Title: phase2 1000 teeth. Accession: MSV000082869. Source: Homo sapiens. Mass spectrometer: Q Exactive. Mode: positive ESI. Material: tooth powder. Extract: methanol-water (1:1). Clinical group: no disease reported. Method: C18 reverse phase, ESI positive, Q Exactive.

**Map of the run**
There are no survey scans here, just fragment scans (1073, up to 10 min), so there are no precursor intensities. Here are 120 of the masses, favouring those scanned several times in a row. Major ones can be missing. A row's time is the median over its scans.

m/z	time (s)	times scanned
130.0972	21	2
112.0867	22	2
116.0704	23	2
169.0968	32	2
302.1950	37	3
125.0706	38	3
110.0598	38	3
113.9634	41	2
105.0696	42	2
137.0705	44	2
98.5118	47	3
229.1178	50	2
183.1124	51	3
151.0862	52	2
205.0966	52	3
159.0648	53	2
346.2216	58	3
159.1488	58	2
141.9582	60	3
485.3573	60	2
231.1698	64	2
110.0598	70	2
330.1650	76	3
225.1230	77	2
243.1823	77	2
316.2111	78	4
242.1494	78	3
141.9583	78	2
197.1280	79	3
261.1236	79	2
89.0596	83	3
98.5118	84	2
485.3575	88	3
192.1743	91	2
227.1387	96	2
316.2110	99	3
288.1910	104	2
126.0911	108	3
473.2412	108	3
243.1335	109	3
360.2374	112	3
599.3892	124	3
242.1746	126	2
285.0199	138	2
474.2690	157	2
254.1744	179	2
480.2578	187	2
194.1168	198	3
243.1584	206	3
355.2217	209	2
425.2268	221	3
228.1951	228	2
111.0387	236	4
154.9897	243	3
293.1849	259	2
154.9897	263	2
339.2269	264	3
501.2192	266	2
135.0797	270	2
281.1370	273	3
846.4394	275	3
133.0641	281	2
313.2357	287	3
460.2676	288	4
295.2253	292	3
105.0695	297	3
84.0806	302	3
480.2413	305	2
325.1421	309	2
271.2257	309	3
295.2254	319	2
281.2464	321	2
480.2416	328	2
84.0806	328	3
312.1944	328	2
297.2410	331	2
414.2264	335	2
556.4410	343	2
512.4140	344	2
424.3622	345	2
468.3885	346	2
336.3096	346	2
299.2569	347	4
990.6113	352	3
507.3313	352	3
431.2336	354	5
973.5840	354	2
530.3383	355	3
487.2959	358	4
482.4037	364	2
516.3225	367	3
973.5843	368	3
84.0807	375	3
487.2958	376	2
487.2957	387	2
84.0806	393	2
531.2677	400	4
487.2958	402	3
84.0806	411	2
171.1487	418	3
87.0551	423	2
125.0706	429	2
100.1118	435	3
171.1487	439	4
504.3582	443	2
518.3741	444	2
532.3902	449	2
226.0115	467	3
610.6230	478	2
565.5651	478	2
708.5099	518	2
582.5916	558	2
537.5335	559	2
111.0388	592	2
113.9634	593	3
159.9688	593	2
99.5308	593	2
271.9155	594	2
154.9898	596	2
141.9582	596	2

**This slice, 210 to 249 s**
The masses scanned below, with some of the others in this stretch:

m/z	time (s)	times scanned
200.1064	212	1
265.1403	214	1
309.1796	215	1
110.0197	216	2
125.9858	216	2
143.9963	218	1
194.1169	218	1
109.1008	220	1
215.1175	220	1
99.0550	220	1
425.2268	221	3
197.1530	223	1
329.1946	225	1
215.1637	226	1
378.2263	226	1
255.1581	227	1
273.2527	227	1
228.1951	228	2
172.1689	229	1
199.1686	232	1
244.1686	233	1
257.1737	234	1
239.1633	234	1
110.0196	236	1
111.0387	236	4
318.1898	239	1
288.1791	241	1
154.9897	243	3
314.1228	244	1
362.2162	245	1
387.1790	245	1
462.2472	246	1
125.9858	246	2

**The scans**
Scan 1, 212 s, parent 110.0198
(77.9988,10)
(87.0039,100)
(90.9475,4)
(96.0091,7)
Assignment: Likely inorganic or metal-containing ion. This scan alone may not settle the call. Estimated probability 0.90.

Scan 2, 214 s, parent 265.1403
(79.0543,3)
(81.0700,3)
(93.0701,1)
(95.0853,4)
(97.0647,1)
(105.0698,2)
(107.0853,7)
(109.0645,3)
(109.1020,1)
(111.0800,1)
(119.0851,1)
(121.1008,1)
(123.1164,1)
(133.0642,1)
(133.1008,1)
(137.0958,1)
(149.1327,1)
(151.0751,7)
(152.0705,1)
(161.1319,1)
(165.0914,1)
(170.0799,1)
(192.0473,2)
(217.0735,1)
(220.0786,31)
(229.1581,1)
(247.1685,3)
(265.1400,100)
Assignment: Ion formula C13H22NaO4+; adduct and structure open. This ion alone may not settle the call.

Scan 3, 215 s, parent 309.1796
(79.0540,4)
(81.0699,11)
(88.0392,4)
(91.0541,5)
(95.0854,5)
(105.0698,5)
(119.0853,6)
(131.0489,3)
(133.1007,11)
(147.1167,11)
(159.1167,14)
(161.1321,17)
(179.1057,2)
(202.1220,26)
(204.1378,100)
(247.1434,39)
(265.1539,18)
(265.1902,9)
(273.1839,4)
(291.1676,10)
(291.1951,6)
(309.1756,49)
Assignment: Ion formula probably C16H25N2O4+. This ion alone may not settle the call. Estimated probability 0.78.

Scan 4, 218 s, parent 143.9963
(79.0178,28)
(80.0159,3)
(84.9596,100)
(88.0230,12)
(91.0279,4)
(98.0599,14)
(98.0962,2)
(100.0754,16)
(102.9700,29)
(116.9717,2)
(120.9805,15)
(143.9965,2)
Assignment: Reads as calcium adduct ion (CaC3H6NO3+). Estimated probability 0.58.

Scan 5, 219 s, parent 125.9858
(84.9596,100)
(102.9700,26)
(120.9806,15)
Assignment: Reads as calcium adduct ion (CaC3H4NO2+). Estimated probability 0.65.

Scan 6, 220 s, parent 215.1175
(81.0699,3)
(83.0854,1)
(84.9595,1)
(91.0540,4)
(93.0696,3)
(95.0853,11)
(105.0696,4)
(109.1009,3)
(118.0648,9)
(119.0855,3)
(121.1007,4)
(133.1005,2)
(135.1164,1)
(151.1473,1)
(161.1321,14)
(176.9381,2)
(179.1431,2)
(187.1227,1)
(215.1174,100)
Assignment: C13H15N2O+; most likely C13H14N2O as [M+H]+. No structure assigned. Estimated probability 0.75.
Candidates for C13H14N2O [M+H]+, with the chance of each: 4-benzylidene-2-propan-2-yl-1H-imidazol-5-one, CC(C)C1=NC(=Cc2ccccc2)C(=O)N1, p=21%; 4-benzylidene-2-propyl-1H-imidazol-5-one, CCCC1=NC(=Cc2ccccc2)C(=O)N1, p=4%; something else, p=75%

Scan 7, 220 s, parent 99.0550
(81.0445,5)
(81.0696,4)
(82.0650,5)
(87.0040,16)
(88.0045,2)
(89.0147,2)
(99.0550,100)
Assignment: C4H7N2O+; most likely C4H6N2O as [M+H]+. No structure assigned.

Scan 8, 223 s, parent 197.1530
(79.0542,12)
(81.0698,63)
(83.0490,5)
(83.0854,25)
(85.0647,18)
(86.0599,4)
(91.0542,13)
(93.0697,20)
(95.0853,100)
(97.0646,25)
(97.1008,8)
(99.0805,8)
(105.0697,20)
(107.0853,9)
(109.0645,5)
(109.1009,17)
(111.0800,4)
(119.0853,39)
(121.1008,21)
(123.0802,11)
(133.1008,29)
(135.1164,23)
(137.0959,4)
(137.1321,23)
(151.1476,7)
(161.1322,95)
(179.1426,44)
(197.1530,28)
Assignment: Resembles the [M+H-H2O]+ spectrum of 3-hydroxylauric acid (CCCCCCCCCC(O)CC(=O)O, m/z 199.1693); the precursor differs by -H2. Ion formula C12H21O2+. The link is tentative.

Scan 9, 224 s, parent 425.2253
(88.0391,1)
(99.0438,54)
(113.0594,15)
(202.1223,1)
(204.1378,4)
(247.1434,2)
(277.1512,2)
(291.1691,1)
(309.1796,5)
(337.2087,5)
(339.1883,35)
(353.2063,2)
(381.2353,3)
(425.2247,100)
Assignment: C19H34N2NaO7+; most likely C19H34N2O7 as [M+Na]+. No structure assigned. Estimated probability 0.79. Likely class: Carboxylic acids and derivatives. This scan alone may not settle the call.
Candidates for C19H34N2O7 [M+Na]+, with the chance of each: C=C(C)C(=O)OCCOC(=O)NCC(C)(C)CC(C)CCNC(=O)OCCO, p=8%; C=C(C)C(=O)OCCOC(=O)NCCC(C)CC(C)(C)CNC(=O)OCCO, p=6%; C=C(C)C(=O)OCCOC(=O)NCC(C)CC(C)(C)CCNC(=O)OCCO (in silico), p=5%; C=C(C)C(=O)OCCOC(=O)NCCC(C)(C)CC(C)CNC(=O)OCCO (in silico), p=4%; something else, p=77%

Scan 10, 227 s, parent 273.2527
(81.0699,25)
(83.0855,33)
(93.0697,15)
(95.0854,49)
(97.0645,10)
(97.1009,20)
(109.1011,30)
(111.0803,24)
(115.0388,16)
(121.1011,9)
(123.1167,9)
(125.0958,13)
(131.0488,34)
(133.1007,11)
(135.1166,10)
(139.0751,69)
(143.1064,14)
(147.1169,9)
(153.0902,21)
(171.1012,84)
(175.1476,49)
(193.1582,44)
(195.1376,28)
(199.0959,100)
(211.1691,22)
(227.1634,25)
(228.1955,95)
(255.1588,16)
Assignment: Mass differences fit C2H7N to 228.1955. Small ions: 143.1064 C8H15O2+, 97.1009 C7H13+, 83.0855 C6H11+.

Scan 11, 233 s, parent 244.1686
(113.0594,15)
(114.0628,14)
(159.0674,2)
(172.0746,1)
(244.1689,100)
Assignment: Ion formula probably C16H22NO+.

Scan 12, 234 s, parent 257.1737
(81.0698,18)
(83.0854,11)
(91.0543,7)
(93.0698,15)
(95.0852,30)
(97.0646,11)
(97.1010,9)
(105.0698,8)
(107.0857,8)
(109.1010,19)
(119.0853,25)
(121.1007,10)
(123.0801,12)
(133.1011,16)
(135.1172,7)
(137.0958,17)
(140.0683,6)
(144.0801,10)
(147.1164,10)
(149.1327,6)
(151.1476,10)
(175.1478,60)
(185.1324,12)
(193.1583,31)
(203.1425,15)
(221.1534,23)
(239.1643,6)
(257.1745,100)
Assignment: Tentatively the lipid FA 14:2;O2 (C14H24O4, [M+H]+). Estimated probability 0.66.

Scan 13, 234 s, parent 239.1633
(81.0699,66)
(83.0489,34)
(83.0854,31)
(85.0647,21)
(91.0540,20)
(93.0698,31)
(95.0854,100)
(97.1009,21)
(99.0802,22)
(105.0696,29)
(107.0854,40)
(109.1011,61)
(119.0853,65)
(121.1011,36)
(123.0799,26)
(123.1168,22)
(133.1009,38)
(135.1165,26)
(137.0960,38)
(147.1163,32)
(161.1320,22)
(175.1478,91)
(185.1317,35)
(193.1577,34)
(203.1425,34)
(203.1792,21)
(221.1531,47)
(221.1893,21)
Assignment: Appears at about the same time as scan 12, and together they fit one molecule, C14H24O4, as [M+H]+ there and [M+H-H2O]+ here. The ion is then C14H23O3+.

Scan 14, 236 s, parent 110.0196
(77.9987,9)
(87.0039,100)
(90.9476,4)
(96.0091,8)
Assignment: Likely inorganic or metal-containing ion. This scan alone may not settle the call. Estimated probability 0.90.

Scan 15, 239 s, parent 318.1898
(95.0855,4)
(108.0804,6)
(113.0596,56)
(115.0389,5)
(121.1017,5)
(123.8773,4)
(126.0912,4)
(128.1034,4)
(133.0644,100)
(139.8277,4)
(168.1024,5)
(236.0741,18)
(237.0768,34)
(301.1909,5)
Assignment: Ion formula probably C15H28NO6+. This scan alone may not settle the call. Estimated probability 0.82.

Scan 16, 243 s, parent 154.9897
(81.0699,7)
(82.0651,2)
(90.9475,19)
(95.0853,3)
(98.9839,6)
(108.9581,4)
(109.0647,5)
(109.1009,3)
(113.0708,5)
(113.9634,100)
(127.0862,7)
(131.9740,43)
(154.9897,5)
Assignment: Likely inorganic or metal-containing ion. Estimated probability 0.80.

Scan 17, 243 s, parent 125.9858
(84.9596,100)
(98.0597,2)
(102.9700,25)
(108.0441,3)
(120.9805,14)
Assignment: Reads as calcium adduct ion (CaC3H4NO2+). Estimated probability 0.65.

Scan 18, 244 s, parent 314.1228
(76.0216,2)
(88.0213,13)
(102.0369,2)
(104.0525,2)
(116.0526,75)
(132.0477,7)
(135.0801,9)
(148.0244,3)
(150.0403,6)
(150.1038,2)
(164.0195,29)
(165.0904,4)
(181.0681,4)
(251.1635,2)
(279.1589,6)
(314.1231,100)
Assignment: Formula candidates: C15H24NO2S2+ 0.70. The first would be C15H23NO2S2 as [M+H]+. Small ions: 135.0801 C9H11O+.

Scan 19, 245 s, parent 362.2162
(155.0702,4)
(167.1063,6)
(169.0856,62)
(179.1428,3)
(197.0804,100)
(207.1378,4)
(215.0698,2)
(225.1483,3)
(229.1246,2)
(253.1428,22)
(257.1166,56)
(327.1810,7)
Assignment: C17H32NO7+; most likely C17H28O7 as [M+NH4]+. No structure assigned. This scan alone may not settle the call. Estimated probability 0.91.

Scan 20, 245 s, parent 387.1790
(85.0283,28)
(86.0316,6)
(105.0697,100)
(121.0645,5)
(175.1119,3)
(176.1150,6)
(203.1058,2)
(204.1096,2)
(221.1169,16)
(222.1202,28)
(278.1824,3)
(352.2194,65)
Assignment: [M+H]+ of C22H26O6; best candidate, uncertain: Cc1ccc(C2OC3COC(c4ccc(C)cc4)OC3C(C(O)CO)O2)cc1. Estimated probability 0.66.
Candidates for C22H26O6 [M+H]+, with the chance of each: Cc1ccc(C2OC3COC(c4ccc(C)cc4)OC3C(C(O)CO)O2)cc1, p=66%; Cc1ccc(Cc2cc3c(cc2C)COC32OC(CO)C(O)C(O)C2O)cc1, p=5%; something else, p=29%

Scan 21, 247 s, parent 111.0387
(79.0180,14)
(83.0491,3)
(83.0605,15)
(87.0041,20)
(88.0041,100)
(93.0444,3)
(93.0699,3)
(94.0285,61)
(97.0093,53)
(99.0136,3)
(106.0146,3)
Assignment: Not annotated.

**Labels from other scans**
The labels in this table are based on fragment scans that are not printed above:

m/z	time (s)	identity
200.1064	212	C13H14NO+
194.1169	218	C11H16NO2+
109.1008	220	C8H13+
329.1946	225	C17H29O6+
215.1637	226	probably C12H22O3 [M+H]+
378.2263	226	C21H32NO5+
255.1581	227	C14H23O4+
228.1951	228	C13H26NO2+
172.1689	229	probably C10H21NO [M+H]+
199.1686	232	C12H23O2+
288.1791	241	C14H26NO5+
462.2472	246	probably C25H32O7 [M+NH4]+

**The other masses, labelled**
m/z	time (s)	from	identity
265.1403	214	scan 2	probably C13H22NaO4+
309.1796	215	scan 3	tentatively C16H25N2O4+
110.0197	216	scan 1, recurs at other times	probably an inorganic or metal-containing ion (perhaps background, or a peak's tail)
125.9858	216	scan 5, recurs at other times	probably a calcium adduct ion (perhaps background, or a peak's tail)
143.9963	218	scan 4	probably a calcium adduct ion
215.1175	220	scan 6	probably C13H14N2O [M+H]+
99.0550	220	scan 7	probably C4H6N2O [M+H]+
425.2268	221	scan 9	probably C19H34N2O7 [M+Na]+
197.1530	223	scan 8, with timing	probably [M+H-H2O]+ of the molecule that gives 215.1637 (C12H22O3)
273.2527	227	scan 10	unlabelled
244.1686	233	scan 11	tentatively C16H22NO+
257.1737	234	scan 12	tentatively FA 14:2;O2, C14H24O4 [M+H]+
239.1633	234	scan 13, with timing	probably [M+H-H2O]+ of the molecule that gives 257.1737 (tentatively FA 14:2;O2)
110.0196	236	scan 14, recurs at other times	probably an inorganic or metal-containing ion (perhaps background, or a peak's tail)
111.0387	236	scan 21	unlabelled
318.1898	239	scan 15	tentatively C15H28NO6+
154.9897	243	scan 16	probably an inorganic or metal-containing ion
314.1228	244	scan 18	unlabelled
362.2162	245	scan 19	probably C17H28O7 [M+NH4]+
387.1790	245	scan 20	tentatively Cc1ccc(C2OC3COC(c4ccc(C)cc4)OC3C(C(O)CO)O2)cc1, C22H26O6 [M+H]+
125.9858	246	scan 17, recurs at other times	probably a calcium adduct ion (perhaps background, or a peak's tail)

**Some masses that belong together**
- At 226 s, 2 masses probably come from one molecule, C12H22O3: 215.1637 [M+H]+ and 197.1530 [M+H-H2O]+.
- At 234 s, 2 masses probably come from one molecule, tentatively FA 14:2;O2 (C14H24O4): 257.1737 [M+H]+ and 239.1633 [M+H-H2O]+.